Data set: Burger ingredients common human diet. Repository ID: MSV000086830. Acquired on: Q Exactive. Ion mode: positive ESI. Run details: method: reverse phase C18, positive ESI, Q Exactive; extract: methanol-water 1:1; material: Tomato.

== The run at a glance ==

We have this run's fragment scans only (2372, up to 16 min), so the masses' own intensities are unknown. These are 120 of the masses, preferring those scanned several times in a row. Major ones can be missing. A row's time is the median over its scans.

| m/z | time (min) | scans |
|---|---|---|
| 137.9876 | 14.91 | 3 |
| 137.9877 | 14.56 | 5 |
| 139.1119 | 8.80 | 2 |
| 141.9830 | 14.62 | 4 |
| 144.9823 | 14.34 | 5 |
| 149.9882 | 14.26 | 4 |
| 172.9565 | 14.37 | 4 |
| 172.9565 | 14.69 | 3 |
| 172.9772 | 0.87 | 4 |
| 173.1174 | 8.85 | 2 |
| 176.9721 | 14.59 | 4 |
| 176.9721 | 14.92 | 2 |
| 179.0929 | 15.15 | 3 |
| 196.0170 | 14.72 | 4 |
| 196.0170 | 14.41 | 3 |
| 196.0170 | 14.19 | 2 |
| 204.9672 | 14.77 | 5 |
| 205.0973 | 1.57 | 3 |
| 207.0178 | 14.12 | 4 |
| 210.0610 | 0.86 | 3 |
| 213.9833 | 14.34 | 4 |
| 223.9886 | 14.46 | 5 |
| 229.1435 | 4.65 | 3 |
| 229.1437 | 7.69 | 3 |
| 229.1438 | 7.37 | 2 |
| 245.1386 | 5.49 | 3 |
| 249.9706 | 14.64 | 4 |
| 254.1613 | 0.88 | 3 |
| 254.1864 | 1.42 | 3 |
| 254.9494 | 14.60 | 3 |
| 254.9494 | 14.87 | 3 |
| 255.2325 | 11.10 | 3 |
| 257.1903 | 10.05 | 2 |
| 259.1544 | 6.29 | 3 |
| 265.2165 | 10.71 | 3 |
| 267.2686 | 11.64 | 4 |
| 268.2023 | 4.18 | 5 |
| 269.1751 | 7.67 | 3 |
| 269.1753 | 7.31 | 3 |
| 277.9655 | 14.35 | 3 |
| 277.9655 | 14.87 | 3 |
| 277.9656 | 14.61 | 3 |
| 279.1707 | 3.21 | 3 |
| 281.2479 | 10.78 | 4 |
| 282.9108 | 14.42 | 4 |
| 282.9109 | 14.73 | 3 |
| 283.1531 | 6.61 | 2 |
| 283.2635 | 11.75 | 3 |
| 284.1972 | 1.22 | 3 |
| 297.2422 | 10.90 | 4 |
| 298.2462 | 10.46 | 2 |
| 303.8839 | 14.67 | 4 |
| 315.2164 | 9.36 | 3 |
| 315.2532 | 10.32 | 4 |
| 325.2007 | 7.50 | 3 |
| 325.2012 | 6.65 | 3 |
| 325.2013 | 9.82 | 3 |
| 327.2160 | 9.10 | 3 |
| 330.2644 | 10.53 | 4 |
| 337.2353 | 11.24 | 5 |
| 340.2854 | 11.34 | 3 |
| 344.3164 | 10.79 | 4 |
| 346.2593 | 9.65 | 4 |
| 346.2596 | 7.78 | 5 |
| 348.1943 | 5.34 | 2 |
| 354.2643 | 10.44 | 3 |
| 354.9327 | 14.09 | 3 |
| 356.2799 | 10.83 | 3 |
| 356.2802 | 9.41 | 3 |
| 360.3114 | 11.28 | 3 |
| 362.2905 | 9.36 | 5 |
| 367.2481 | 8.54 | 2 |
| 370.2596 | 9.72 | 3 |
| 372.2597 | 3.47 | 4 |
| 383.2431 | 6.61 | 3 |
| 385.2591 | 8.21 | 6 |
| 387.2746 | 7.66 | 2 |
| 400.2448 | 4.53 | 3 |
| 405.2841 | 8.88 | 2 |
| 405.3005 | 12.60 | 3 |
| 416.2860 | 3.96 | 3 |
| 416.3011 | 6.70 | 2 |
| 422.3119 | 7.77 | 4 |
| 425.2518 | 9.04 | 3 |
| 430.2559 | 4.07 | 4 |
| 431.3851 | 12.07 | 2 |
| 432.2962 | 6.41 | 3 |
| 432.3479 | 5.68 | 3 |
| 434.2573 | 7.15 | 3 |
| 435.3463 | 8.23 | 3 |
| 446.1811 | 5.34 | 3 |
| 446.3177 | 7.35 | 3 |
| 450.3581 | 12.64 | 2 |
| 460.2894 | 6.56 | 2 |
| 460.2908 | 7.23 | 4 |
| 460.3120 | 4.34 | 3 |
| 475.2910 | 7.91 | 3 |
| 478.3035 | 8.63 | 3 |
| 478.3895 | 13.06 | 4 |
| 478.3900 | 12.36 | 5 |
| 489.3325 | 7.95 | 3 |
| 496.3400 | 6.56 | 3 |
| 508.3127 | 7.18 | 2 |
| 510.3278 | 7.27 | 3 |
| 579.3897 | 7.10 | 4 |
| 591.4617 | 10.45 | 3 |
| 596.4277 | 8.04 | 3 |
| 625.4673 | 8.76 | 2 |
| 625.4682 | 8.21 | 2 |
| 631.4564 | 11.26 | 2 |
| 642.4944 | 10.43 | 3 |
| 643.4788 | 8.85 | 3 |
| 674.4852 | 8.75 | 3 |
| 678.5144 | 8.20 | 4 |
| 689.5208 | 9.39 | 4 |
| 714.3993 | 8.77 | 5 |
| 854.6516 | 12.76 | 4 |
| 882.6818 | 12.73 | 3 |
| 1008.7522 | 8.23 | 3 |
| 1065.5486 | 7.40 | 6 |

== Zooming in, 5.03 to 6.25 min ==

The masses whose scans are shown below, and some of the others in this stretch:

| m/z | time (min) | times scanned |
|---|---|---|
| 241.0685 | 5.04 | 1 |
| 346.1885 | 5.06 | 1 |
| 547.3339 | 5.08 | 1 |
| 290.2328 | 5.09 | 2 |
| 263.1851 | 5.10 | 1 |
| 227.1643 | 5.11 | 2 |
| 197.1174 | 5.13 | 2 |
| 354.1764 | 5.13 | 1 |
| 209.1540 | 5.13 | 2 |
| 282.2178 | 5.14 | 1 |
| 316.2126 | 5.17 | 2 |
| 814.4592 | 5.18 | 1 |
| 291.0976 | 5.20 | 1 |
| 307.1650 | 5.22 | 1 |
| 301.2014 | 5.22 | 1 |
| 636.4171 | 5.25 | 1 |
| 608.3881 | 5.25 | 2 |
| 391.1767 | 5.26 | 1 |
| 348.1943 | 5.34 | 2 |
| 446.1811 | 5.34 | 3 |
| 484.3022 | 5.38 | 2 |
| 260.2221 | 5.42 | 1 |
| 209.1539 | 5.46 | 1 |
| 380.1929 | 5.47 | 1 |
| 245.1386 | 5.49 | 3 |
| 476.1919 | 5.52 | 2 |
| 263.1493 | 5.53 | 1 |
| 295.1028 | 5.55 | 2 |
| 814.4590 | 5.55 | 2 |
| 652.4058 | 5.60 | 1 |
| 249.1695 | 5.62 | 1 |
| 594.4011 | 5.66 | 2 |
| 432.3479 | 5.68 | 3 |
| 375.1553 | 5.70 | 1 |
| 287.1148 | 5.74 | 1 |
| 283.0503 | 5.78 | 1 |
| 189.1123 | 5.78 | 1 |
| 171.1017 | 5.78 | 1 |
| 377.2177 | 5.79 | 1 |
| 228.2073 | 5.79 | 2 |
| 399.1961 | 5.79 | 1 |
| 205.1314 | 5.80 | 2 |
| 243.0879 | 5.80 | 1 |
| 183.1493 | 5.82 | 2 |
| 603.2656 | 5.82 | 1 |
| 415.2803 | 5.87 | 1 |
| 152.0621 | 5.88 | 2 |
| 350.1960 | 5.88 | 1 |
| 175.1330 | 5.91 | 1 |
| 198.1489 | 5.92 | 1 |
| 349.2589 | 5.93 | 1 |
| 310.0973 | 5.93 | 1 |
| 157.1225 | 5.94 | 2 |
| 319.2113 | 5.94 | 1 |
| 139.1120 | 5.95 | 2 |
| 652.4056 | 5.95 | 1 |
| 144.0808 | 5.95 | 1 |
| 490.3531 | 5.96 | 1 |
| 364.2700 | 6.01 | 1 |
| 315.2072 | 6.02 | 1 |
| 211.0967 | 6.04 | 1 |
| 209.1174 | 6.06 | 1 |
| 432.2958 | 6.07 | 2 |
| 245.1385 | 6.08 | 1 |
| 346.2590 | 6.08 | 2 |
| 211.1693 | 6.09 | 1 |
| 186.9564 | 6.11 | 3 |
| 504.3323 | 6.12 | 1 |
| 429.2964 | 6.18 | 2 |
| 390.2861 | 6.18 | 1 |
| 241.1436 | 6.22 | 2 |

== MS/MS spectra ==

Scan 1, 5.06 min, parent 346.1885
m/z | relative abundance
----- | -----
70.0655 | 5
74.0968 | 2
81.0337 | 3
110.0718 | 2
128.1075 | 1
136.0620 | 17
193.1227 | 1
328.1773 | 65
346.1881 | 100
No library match. Ranked ion formulas (unconfirmed): C17H24N5O3+, score 0.68. Top candidate: [M+H]+ of C17H23N5O3. If C17H24N5O3+: fragments: 328.1773 C17H22N5O2+, 136.0620 C5H6N5+, 81.0337 C5H5O+, 70.0655 C4H8N+. Losses from the precursor: H2O to 328.1773.

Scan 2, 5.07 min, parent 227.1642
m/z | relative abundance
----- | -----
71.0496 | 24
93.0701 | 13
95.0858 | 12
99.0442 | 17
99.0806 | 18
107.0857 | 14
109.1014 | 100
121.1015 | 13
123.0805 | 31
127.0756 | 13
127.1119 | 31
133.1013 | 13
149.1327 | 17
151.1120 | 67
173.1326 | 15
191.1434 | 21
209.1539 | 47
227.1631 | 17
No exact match. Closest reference: 7-methylidene-10-oxo-4-propan-2-ylundec-5-enoic acid, C=C(C=CC(CCC(=O)O)C(C)C)CCC(C)=O ([M+H]+ 253.1798), shifted by -26.0157 (-C2H2). Ion C13H23O3+, neutral C13H22O3. The link is tentative.
Peak formulas, by exact mass:
  227.1631 = C13H23O3+ (precursor)
  209.1539 = C13H21O2+ loss of H2O
  191.1434 = C13H19O+ loss of 2 H2O
  173.1326 = C13H17+ loss of 3 H2O
  151.1120 = C10H15O+ loss of C3H8O2
  149.1327 = C11H17+ loss of C2H6O3
  133.1013 = C10H13+
  127.1119 = C8H15O+
  127.0756 = C7H11O2+
  123.0805 = C8H11O+
  109.1014 = C8H13+
  107.0857 = C8H11+
  99.0442 = C5H7O2+
  95.0858 = C7H11+
  93.0701 = C7H9+
  71.0496 = C4H7O+

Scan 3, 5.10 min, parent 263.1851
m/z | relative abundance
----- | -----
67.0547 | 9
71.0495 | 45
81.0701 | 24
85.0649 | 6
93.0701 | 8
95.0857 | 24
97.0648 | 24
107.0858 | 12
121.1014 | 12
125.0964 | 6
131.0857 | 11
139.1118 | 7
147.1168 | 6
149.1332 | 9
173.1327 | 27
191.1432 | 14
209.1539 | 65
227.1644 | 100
C13H27O5+; most likely C13H26O5 as [M+H]+. No structure assigned.
Peak formulas, by exact mass:
  227.1644 = C13H23O3+ loss of 2 H2O
  209.1539 = C13H21O2+ loss of 3 H2O
  191.1432 = C13H19O+
  173.1327 = C13H17+
  149.1332 = C11H17+
  147.1168 = C11H15+
  139.1118 = C9H15O+
  131.0857 = C10H11+
  125.0964 = C8H13O+
  107.0858 = C8H11+
  97.0648 = C6H9O+
  95.0857 = C7H11+
  93.0701 = C7H9+
  85.0649 = C5H9O+
  81.0701 = C6H9+
  71.0495 = C4H7O+
  67.0547 = C5H7+
Possible structures for C13H26O5 [M+H]+ (probability):
  O=C(O)CCCCCCCC(O)C(O)CCCO (in silico), p=12%
  other, p=88%

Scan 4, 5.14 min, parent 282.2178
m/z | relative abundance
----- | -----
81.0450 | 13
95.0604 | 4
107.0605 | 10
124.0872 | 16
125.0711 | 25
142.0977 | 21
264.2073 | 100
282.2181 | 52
C15H28N3O2+; most likely C15H27N3O2 as [M+H]+. No structure assigned.
Peak formulas, by exact mass:
  282.2181 = C15H28N3O2+ (precursor)
  264.2073 = C15H26N3O+ loss of H2O
  142.0977 = C6H12N3O+
  125.0711 = C6H9N2O+
  124.0872 = C6H10N3+
  107.0605 = C6H7N2+
  95.0604 = C5H7N2+
  81.0450 = C4H5N2+
Possible structures for C15H27N3O2 [M+H]+ (probability):
  CCCCCCCCC(=O)NC(CO)Cc1cnc[nH]1 (in silico), p=20%
  other, p=80%

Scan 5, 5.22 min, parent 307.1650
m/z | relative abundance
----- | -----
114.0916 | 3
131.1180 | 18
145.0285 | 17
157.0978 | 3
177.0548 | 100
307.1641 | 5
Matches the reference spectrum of N-(4-acetamidobutyl)-3-(4-hydroxy-3-methoxyphenyl)prop-2-enamide. Formula C16H22N2O4, ion [M+H]+, structure COc1cc(C=CC(=O)NCCCCNC(C)=O)ccc1O. Stereochemistry is not determined.
Peak formulas, by exact mass:
  307.1641 = C16H23N2O4+ (precursor)
  177.0548 = C10H9O3+ feruloyl acylium
  157.0978 = C7H13N2O2+ (piece *C(=O)NCCCCNC(C)=O)
  145.0285 = C9H5O2+
  131.1180 = C6H15N2O+ (piece *NCCCCNC(C)=O)
  114.0916 = C6H12NO+ (piece *CCCCNC(C)=O)

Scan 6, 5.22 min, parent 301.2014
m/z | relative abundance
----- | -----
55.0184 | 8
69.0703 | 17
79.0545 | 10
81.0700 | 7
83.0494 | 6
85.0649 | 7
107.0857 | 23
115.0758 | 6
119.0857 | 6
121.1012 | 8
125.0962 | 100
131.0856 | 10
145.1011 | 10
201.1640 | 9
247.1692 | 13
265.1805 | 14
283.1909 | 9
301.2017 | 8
C16H29O5+; most likely C16H28O5 as [M+H]+. No structure assigned.
Peak formulas, by exact mass:
  301.2017 = C16H29O5+ (precursor)
  283.1909 = C16H27O4+ loss of H2O
  265.1805 = C16H25O3+ loss of 2 H2O
  247.1692 = C16H23O2+ loss of 3 H2O
  201.1640 = C15H21+
  145.1011 = C11H13+
  131.0856 = C10H11+
  125.0962 = C8H13O+
  119.0857 = C9H11+
  115.0758 = C6H11O2+
  107.0857 = C8H11+
  85.0649 = C5H9O+
  83.0494 = C5H7O+
  81.0700 = C6H9+
  79.0545 = C6H7+
  69.0703 = C5H9+
  55.0184 = C3H3O+

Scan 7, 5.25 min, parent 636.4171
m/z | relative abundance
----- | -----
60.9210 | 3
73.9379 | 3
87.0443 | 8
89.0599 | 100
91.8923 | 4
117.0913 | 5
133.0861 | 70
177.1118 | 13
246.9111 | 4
C28H62NO14+; most likely C28H58O14 as [M+NH4]+. No structure assigned. Class: Organooxygen compounds.
Peak formulas, by exact mass:
  177.1118 = C8H17O4+
  133.0861 = C6H13O3+
  117.0913 = C6H13O2+
  89.0599 = C4H9O2+
  87.0443 = C4H7O2+
Possible structures for C28H58O14 [M+NH4]+ (probability):
  CCOCCOCCOCCOCCOCCOCCOCCOCCOCCOCCOCCOCCOCCO, p=19%
  OCCOCCOCCOCCOCCOCCOCCCCOCCOCCOCCOCCOCCOCCO (in silico), p=13%
  other, p=68%

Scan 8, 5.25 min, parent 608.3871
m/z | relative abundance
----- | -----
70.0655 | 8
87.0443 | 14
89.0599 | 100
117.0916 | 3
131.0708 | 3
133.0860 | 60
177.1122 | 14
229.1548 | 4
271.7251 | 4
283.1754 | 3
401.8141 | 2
HO-PEG13-OH, OCCOCCOCCOCCOCCOCCOCCOCCOCCOCCOCCOCCOCCO; C26H54O14, [M+NH4]+. No standard was run.
Peak formulas, by exact mass:
  177.1122 = C8H17O4+ (piece *CCOCCOCCOCCO)
  133.0860 = C6H13O3+ (piece *CCOCCOCCO)
  89.0599 = C4H9O2+ (piece *CCOCCO)
  87.0443 = C4H7O2+
Possible structures for C26H54O14 [M+NH4]+ (probability):
  HO-PEG13-OH, OCCOCCOCCOCCOCCOCCOCCOCCOCCOCCOCCOCCOCCO, p=96%
  other, p=4%

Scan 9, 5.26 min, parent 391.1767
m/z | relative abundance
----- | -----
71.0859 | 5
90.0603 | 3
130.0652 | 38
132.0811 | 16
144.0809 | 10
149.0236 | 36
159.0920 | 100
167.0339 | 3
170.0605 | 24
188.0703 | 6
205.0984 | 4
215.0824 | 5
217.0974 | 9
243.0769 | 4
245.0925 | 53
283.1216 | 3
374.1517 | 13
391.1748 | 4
[M+H]+, C22H22N4O3, C(c1c[nH]c2ccccc12)C(N)C(=O)NC(Cc1c[nH]c2ccccc12)C(=O)O, H-trp-trp-oh [level 2] A positional isomer or stereoisomer could give the same spectrum.
Peak formulas, by exact mass:
  391.1748 = C22H23N4O3+ (precursor)
  374.1517 = C22H20N3O3+ loss of NH3
  245.0925 = C13H13N2O3+
  243.0769 = C13H11N2O3+
  217.0974 = C12H13N2O2+
  215.0824 = C12H11N2O2+
  205.0984 = C11H13N2O2+ (piece *NC(Cc1c[nH]c2ccccc12)C(=O)O)
  188.0703 = C11H10NO2+ (piece *C(Cc1c[nH]c2ccccc12)C(=O)O)
  170.0605 = C11H8NO+
  159.0920 = C10H11N2+ tryptophan immonium
  149.0236 = C8H5O3+
  144.0809 = C10H10N+
  132.0811 = C9H10N+ (piece *Cc1c[nH]c2ccccc12)
  130.0652 = C9H8N+ indolylmethyl (quinolinium)
  71.0859 = C5H11+

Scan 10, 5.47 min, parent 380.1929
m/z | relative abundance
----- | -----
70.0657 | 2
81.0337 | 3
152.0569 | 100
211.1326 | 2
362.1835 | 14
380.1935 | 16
Best ion formula, uncertain: C17H26N5O5+.
Peak formulas, by exact mass:
  380.1935 = C17H26N5O5+ (precursor)
  362.1835 = C17H24N5O4+ loss of H2O
  152.0569 = C5H6N5O+

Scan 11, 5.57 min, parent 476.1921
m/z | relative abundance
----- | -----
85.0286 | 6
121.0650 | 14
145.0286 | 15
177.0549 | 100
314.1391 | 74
The ion is C24H30NO9+.
Peak formulas, by exact mass:
  314.1391 = C18H20NO4+
  177.0549 = C10H9O3+
  145.0286 = C9H5O2+
  121.0650 = C8H9O+
  85.0286 = C4H5O2+

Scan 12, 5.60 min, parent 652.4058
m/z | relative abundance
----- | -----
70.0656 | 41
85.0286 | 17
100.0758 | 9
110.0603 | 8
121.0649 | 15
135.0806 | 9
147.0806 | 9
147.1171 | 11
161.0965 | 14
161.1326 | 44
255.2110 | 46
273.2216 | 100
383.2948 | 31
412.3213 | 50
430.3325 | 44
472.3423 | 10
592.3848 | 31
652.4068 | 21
C35H58NO10+; most likely C35H57NO10 as [M+H]+. No structure assigned. Class: Steroids and steroid derivatives.
Peak formulas, by exact mass:
  652.4068 = C35H58NO10+ (precursor)
  592.3848 = C33H54NO8+ loss of C2H4O2
  472.3423 = C29H46NO4+
  430.3325 = C27H44NO3+
  412.3213 = C27H42NO2+
  383.2948 = C26H39O2+
  273.2216 = C19H29O+
  255.2110 = C19H27+
  161.1326 = C12H17+
  161.0965 = C11H13O+
  147.1171 = C11H15+
  147.0806 = C10H11O+
  135.0806 = C9H11O+
  121.0649 = C8H9O+
  110.0603 = C6H8NO+
  100.0758 = C5H10NO+
  85.0286 = C4H5O2+
  70.0656 = C4H8N+
Possible structures for C35H57NO10 [M+H]+ (probability):
  CC(=O)OC1CC(CO)CNC12OC1CC3C4CCC5CC(OC6OC(CO)C(O)C(O)C6O)CCC5(C)C4CCC3(C)C1C2C (in silico), p=11%
  other, p=89%

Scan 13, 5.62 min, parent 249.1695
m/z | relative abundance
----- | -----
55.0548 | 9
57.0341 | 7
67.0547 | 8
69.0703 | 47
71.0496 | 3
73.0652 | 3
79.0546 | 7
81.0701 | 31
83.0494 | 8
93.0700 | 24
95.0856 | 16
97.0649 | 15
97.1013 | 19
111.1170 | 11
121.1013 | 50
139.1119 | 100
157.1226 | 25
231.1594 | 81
C12H25O5+; most likely C12H24O5 as [M+H]+. No structure assigned.
Peak formulas, by exact mass:
  231.1594 = C12H23O4+ loss of H2O
  157.1226 = C9H17O2+ loss of C3H8O3
  139.1119 = C9H15O+
  111.1170 = C8H15+
  97.1013 = C7H13+
  97.0649 = C6H9O+
  95.0856 = C7H11+
  93.0700 = C7H9+
  83.0494 = C5H7O+
  81.0701 = C6H9+
  79.0546 = C6H7+
  69.0703 = C5H9+
  67.0547 = C5H7+
  57.0341 = C3H5O+
  55.0548 = C4H7+

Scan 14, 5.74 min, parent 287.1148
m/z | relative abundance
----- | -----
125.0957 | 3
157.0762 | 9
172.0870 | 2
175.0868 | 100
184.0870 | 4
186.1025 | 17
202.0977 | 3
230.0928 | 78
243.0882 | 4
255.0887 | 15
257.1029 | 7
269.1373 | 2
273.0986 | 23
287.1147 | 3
C14H15N4O3+; most likely C14H14N4O3 as [M+H]+. No structure assigned. Class: Pteridines and derivatives.
Peak formulas, by exact mass:
  287.1147 = C14H15N4O3+ (precursor)
  273.0986 = C13H13N4O3+ loss of CH2
  257.1029 = C13H13N4O2+ loss of CH2O
  255.0887 = C13H11N4O2+ loss of CH4O
  230.0928 = C12H12N3O2+ loss of C2H3NO
  186.1025 = C11H12N3+
  175.0868 = C10H11N2O+
  157.0762 = C10H9N2+
Possible structures for C14H14N4O3 [M+H]+ (probability):
  10-(methoxymethyl)-7,8-dimethylbenzo[g]pteridine-2,4-dione, COCn1c2nc(=O)[nH]c(=O)c-2nc2cc(C)c(C)cc21, p=32%
  10-(2-hydroxyethyl)-7,8-dimethylbenzo[g]pteridine-2,4-dione, Cc1cc2nc3c(=O)[nH]c(=O)nc-3n(CCO)c2cc1C, p=8%
  COCn1c(=O)nc(O)c2nc3cc(C)c(C)cc3nc21 (in silico), p=4%
  Cc1cc2c(cc1C)[n+]([O-])c1c(=O)n(C)c(=O)nc-1n2C, p=3%
  other, p=53%

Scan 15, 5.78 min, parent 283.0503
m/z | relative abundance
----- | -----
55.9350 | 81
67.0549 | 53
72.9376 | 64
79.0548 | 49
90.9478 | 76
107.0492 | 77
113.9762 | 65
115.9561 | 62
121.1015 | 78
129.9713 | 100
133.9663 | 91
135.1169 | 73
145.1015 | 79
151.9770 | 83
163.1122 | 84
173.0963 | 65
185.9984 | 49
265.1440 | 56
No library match. No formula scored well. Small ions: 79.0548 C6H7+, 67.0549 C5H7+.

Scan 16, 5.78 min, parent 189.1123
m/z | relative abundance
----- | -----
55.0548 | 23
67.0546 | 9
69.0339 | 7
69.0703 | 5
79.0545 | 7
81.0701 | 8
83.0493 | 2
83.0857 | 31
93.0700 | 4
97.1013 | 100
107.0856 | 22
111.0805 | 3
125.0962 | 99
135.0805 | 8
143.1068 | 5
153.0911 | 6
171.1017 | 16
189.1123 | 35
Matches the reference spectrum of Azelaic acid. Formula C9H16O4, ion [M+H]+, structure O=C(O)CCCCCCCC(=O)O.
Peak formulas, by exact mass:
  189.1123 = C9H17O4+ (precursor)
  171.1017 = C9H15O3+ loss of H2O
  153.0911 = C9H13O2+ loss of 2 H2O
  143.1068 = C8H15O2+ loss of CH2O2
  135.0805 = C9H11O+ loss of 3 H2O
  125.0962 = C8H13O+ loss of CH2O2 + H2O
  111.0805 = C7H11O+ loss of C2H6O3
  107.0856 = C8H11+
  97.1013 = C7H13+ loss of C2H4O4
  93.0700 = C7H9+
  83.0857 = C6H11+
  83.0493 = C5H7O+
  81.0701 = C6H9+
  79.0545 = C6H7+
  69.0703 = C5H9+
  69.0339 = C4H5O+
  67.0546 = C5H7+
  55.0548 = C4H7+

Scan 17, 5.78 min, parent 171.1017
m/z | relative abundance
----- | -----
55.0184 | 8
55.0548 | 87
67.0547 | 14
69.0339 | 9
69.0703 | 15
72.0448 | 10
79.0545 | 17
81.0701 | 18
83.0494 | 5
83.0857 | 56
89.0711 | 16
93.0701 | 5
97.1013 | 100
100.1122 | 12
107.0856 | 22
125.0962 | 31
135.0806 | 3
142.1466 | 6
Elutes with scan 16, and together they fit one molecule, C9H16O4, as [M+H]+ there and [M+H-H2O]+ here. So this ion is probably C9H15O3+.
Peak formulas, by exact mass:
  125.0962 = C8H13O+ loss of CH2O2
  107.0856 = C8H11+ loss of CH2O2 + H2O
  97.1013 = C7H13+ loss of C2H2O3
  93.0701 = C7H9+ loss of C2H6O3
  83.0857 = C6H11+ loss of C3H4O3
  83.0494 = C5H7O+ loss of C4H8O2
  81.0701 = C6H9+ loss of C3H6O3
  79.0545 = C6H7+ loss of C3H8O3
  69.0703 = C5H9+
  69.0339 = C4H5O+
  67.0547 = C5H7+
  55.0548 = C4H7+
  55.0184 = C3H3O+

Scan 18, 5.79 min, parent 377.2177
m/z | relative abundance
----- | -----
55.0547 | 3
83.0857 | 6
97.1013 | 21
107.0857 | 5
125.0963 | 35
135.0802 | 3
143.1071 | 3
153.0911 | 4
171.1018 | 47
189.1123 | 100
Elutes with scan 16, and together they fit one molecule, C9H16O4, as [M+H]+ there and [2M+H]+ here. So this ion is probably C18H33O8+.
Peak formulas, by exact mass:
  189.1123 = C9H17O4+
  171.1018 = C9H15O3+
  125.0963 = C8H13O+
  107.0857 = C8H11+
  97.1013 = C7H13+
  83.0857 = C6H11+

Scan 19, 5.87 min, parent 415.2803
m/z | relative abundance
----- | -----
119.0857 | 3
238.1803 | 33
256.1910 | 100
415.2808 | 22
Formula C21H38N2O6 ([M+H]+), rings plus double bonds: 4. No structure assigned.
Peak formulas, by exact mass:
  415.2808 = C21H39N2O6+ (precursor)
  256.1910 = C14H26NO3+
  238.1803 = C14H24NO2+

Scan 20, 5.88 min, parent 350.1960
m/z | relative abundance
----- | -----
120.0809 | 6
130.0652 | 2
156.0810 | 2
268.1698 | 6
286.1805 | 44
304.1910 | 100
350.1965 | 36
C19H28NO5+; most likely C19H27NO5 as [M+H]+. No structure assigned.
Peak formulas, by exact mass:
  350.1965 = C19H28NO5+ (precursor)
  304.1910 = C18H26NO3+ loss of CH2O2
  286.1805 = C18H24NO2+ loss of CH2O2 + H2O
  268.1698 = C18H22NO+
  120.0809 = C8H10N+

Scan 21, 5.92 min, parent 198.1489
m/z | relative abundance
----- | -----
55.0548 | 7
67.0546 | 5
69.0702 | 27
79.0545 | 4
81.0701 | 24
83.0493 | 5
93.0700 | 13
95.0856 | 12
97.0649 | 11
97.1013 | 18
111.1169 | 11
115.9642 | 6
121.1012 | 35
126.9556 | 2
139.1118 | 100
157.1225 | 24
The ion is C11H20NO2+.
Peak formulas, by exact mass:
  157.1225 = C9H17O2+ loss of C2H3N
  139.1118 = C9H15O+ loss of C2H5NO
  111.1169 = C8H15+ loss of C3H5NO2
  97.1013 = C7H13+
  97.0649 = C6H9O+
  95.0856 = C7H11+
  93.0700 = C7H9+
  83.0493 = C5H7O+
  81.0701 = C6H9+
  79.0545 = C6H7+
  69.0702 = C5H9+
  67.0546 = C5H7+
  55.0548 = C4H7+

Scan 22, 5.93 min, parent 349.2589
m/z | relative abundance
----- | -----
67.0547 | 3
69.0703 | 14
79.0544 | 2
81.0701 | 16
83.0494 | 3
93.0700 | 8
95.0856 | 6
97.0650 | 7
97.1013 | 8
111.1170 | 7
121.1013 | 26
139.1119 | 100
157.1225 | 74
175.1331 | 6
C18H37O6+ fits the precursor's mass; [M+H]+ of C18H36O6. Structure not assigned.
Peak formulas, by exact mass:
  175.1331 = C9H19O3+
  157.1225 = C9H17O2+
  139.1119 = C9H15O+
  111.1170 = C8H15+
  97.1013 = C7H13+
  97.0650 = C6H9O+
  95.0856 = C7H11+
  93.0700 = C7H9+
  81.0701 = C6H9+
  69.0703 = C5H9+

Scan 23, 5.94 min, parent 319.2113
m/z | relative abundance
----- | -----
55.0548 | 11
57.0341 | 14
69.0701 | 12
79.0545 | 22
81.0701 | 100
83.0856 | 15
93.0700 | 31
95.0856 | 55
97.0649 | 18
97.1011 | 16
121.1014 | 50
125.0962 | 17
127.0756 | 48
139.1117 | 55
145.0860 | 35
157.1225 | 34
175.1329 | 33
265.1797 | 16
Best ion formula, uncertain: C16H31O6+.
Peak formulas, by exact mass:
  265.1797 = C16H25O3+ loss of 3 H2O
  175.1329 = C9H19O3+
  157.1225 = C9H17O2+
  145.0860 = C7H13O3+
  139.1117 = C9H15O+
  127.0756 = C7H11O2+
  125.0962 = C8H13O+
  97.1011 = C7H13+
  97.0649 = C6H9O+
  95.0856 = C7H11+
  93.0700 = C7H9+
  83.0856 = C6H11+
  81.0701 = C6H9+
  79.0545 = C6H7+
  69.0701 = C5H9+
  57.0341 = C3H5O+
  55.0548 = C4H7+

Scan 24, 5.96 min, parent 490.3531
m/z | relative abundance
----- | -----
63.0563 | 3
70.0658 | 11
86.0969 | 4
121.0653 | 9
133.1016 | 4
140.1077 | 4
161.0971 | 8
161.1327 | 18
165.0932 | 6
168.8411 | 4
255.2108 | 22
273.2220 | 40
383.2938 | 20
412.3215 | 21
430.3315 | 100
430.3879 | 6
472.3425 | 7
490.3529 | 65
The ion is C29H48NO5+.
Peak formulas, by exact mass:
  490.3529 = C29H48NO5+ (precursor)
  472.3425 = C29H46NO4+ loss of H2O
  430.3315 = C27H44NO3+ loss of C2H4O2
  412.3215 = C27H42NO2+ loss of C2H6O3
  383.2938 = C26H39O2+
  273.2220 = C19H29O+
  255.2108 = C19H27+
  161.1327 = C12H17+
  161.0971 = C11H13O+
  121.0653 = C8H9O+
  86.0969 = C5H12N+
  70.0658 = C4H8N+

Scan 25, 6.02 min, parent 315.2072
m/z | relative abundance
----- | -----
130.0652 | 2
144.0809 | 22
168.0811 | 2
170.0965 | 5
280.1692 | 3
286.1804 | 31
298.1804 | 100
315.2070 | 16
C19H27N2O2+; most likely C19H26N2O2 as [M+H]+. No structure assigned.
Peak formulas, by exact mass:
  315.2070 = C19H27N2O2+ (precursor)
  298.1804 = C19H24NO2+ loss of NH3
  286.1804 = C18H24NO2+ loss of CH3N
  170.0965 = C12H12N+
  144.0809 = C10H10N+
Possible structures for C19H26N2O2 [M+H]+ (probability):
  O=C(O)CCCCCCCC1NCCc2c1[nH]c1ccccc21 (in silico), p=17%
  other, p=83%

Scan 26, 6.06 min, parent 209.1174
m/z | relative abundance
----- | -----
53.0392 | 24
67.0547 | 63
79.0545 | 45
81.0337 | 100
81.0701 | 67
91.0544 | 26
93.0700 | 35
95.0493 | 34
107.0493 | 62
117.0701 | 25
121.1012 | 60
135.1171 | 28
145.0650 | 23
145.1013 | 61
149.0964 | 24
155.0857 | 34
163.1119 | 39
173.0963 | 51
The ion is C12H17O3+.
Peak formulas, by exact mass:
  173.0963 = C12H13O+ loss of 2 H2O
  163.1119 = C11H15O+ loss of CH2O2
  155.0857 = C12H11+ loss of 3 H2O
  149.0964 = C10H13O+ loss of C2H4O2
  145.1013 = C11H13+ loss of CH2O2 + H2O
  145.0650 = C10H9O+
  135.1171 = C10H15+ loss of C2H2O3
  117.0701 = C9H9+ loss of C3H8O3
  107.0493 = C7H7O+
  95.0493 = C6H7O+
  93.0700 = C7H9+
  91.0544 = C7H7+
  81.0701 = C6H9+
  81.0337 = C5H5O+
  79.0545 = C6H7+
  67.0547 = C5H7+
  53.0392 = C4H5+

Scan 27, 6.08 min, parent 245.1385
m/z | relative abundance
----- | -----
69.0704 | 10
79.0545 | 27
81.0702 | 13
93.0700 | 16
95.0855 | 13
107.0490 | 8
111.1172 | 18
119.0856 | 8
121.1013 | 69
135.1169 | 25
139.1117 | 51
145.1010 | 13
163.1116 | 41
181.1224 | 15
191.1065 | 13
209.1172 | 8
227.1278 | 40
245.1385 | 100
C12H21O5+; most likely C12H20O5 as [M+H]+. No structure assigned.
Peak formulas, by exact mass:
  245.1385 = C12H21O5+ (precursor)
  227.1278 = C12H19O4+ loss of H2O
  209.1172 = C12H17O3+ loss of 2 H2O
  191.1065 = C12H15O2+ loss of 3 H2O
  181.1224 = C11H17O2+ loss of CH2O2 + H2O
  163.1116 = C11H15O+
  145.1010 = C11H13+
  139.1117 = C9H15O+
  135.1169 = C10H15+
  119.0856 = C9H11+
  111.1172 = C8H15+
  107.0490 = C7H7O+
  95.0855 = C7H11+
  93.0700 = C7H9+
  81.0702 = C6H9+
  79.0545 = C6H7+
  69.0704 = C5H9+
Possible structures for C12H20O5 [M+H]+ (probability):
  Pandangolide 1a, CC1CCCCCC(O)C(=O)C(O)CC(=O)O1, p=9%
  6-[5-(carboxymethyl)oxolan-2-yl]hexanoic acid, O=C(O)CCCCCC1CCC(CC(=O)O)O1, p=5%
  O=C(O)CCCCCCCC1OC(=O)CC1O, p=3%
  other, p=83%

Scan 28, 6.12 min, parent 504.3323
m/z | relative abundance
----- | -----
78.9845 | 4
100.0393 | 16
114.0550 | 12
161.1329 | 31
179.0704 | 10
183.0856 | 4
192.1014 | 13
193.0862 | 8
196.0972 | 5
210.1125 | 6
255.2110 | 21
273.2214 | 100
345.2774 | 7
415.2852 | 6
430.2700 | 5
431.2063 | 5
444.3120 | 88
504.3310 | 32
C29H46NO6+; most likely C29H45NO6 as [M+H]+. No structure assigned.
Peak formulas, by exact mass:
  504.3310 = C29H46NO6+ (precursor)
  444.3120 = C27H42NO4+ loss of C2H4O2
  415.2852 = C26H39O4+ loss of C3H7NO2
  273.2214 = C19H29O+
  255.2110 = C19H27+
  210.1125 = C11H16NO3+
  196.0972 = C10H14NO3+
  193.0862 = C11H13O3+
  192.1014 = C11H14NO2+
  183.0856 = C6H15O6+
  179.0704 = C10H11O3+
  161.1329 = C12H17+
  114.0550 = C5H8NO2+
  100.0393 = C4H6NO2+
Possible structures for C29H45NO6 [M+H]+ (probability):
  CC(=O)OC1CC(C(=O)O)CNC12OC1CC3C4CCC5CC(O)CCC5(C)C4CCC3(C)C1C2C (in silico), p=11%
  other, p=89%

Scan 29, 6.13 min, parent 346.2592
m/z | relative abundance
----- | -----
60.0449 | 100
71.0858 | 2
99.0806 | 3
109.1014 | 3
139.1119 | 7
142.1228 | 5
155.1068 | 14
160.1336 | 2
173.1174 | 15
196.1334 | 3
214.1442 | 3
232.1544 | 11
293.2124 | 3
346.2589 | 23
Precursor ion composition C18H36NO5+; no structure assigned.
Peak formulas, by exact mass:
  346.2589 = C18H36NO5+ (precursor)
  232.1544 = C11H22NO4+
  173.1174 = C9H17O3+
  155.1068 = C9H15O2+
  142.1228 = C8H16NO+
  139.1119 = C9H15O+
  60.0449 = C2H6NO+

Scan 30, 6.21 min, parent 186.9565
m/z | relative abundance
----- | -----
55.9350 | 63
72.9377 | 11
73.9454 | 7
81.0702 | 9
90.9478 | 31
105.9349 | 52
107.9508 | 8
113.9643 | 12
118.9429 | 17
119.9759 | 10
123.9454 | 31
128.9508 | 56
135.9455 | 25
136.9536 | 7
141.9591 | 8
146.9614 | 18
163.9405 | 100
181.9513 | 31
Reads as inorganic or metal-containing ion.

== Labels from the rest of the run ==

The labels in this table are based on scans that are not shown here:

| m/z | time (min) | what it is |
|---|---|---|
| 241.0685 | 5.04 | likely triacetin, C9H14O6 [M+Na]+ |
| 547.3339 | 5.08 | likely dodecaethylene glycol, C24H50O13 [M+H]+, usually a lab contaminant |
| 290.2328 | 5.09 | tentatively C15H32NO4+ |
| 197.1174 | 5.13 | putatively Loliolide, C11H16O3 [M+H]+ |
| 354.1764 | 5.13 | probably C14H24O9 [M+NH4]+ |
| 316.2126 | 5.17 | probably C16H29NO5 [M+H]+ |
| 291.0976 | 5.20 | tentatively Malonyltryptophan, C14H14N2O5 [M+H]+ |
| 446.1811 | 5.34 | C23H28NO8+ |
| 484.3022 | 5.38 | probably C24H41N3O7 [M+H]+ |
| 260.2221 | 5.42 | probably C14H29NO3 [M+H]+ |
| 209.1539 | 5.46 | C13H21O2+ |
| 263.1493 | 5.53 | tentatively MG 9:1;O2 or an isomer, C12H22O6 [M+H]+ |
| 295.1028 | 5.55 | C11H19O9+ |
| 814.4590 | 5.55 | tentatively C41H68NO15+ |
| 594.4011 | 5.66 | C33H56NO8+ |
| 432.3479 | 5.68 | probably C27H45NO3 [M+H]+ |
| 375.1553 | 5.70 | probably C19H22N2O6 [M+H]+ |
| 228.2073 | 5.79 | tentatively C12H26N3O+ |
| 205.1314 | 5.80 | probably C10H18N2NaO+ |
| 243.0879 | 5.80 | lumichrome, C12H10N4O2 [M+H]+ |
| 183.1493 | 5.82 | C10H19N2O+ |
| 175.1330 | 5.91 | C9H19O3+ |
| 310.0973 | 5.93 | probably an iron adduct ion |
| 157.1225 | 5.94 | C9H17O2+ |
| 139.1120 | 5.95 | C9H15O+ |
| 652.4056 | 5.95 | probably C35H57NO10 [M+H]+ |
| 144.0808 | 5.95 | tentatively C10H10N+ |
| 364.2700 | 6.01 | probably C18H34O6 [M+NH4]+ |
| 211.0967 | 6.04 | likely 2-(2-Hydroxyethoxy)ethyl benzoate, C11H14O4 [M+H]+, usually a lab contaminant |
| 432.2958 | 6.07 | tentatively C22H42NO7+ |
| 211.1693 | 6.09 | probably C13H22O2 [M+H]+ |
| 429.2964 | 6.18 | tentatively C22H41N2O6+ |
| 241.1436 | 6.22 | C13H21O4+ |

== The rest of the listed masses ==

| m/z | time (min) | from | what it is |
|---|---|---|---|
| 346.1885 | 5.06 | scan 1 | unknown |
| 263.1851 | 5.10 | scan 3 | probably C13H26O5 [M+H]+ |
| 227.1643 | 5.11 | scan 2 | probably C13H22O3 [M+H]+ |
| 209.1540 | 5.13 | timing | probably [M+H-H2O]+ of the molecule that gives 227.1643 (C13H22O3) |
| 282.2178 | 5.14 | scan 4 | probably C15H27N3O2 [M+H]+ |
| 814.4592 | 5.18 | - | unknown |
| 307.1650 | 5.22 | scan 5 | putatively N-(4-acetamidobutyl)-3-(4-hydroxy-3-methoxyphenyl)prop-2-enamide, C16H22N2O4 [M+H]+ |
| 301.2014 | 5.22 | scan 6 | probably C16H28O5 [M+H]+ |
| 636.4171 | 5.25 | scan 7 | probably C28H58O14 [M+NH4]+, in a PEG-type series, so probably a contaminant |
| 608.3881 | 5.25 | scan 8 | HO-PEG13-OH, C26H54O14 [M+NH4]+, usually a lab contaminant |
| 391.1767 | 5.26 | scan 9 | putatively H-trp-trp-oh, C22H22N4O3 [M+H]+ |
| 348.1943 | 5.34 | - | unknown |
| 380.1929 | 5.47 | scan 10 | tentatively C17H26N5O5+ |
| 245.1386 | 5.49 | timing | probably [M+H-H2O]+ of the molecule that gives 263.1493 (tentatively MG 9:1;O2 or an isomer) |
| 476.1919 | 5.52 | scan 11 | C24H30NO9+ |
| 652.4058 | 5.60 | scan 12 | probably C35H57NO10 [M+H]+ |
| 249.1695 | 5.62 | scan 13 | probably C12H24O5 [M+H]+ |
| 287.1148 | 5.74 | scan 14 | probably C14H14N4O3 [M+H]+ |
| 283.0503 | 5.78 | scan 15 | unknown |
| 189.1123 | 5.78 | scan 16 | putatively Azelaic acid, C9H16O4 [M+H]+ |
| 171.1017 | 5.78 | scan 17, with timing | probably [M+H-H2O]+ of the molecule that gives 189.1123 (putatively Azelaic acid) |
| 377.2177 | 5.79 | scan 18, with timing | probably [2M+H]+ of the molecule that gives 189.1123 (putatively Azelaic acid) |
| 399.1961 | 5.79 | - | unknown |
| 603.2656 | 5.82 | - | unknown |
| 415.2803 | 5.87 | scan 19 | probably C21H38N2O6 [M+H]+ |
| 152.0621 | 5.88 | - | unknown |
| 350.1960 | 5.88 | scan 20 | probably C19H27NO5 [M+H]+ |
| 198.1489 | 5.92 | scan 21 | C11H20NO2+ |
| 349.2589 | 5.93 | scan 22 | probably C18H36O6 [M+H]+ |
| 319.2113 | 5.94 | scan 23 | tentatively C16H31O6+ |
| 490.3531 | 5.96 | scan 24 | C29H48NO5+ |
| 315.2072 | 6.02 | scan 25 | probably C19H26N2O2 [M+H]+ |
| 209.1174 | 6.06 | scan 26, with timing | probably [M+H-2H2O]+ of the molecule that gives 245.1385 (C12H20O5) |
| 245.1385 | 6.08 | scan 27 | probably C12H20O5 [M+H]+ |
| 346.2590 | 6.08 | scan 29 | C18H36NO5+ |
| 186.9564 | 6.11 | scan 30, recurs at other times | probably an inorganic or metal-containing ion (perhaps background, or a peak's tail) |
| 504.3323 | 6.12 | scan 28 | probably C29H45NO6 [M+H]+ |
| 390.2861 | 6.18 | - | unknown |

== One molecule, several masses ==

- At 5.11 min, 2 masses probably come from one molecule, C13H22O3: 227.1643 [M+H]+ and 209.1540 [M+H-H2O]+.
- At 5.53 min, 2 masses probably come from one molecule, tentatively MG 9:1;O2 or an isomer (C12H22O6): 263.1493 [M+H]+ and 245.1386 [M+H-H2O]+.
- At 5.78 min, 3 masses probably come from one molecule, putatively Azelaic acid (C9H16O4): 189.1123 [M+H]+, 171.1017 [M+H-H2O]+ and 377.2177 [2M+H]+.
- At 6.08 min, 2 masses probably come from one molecule, C12H20O5: 245.1385 [M+H]+ and 209.1174 [M+H-2H2O]+.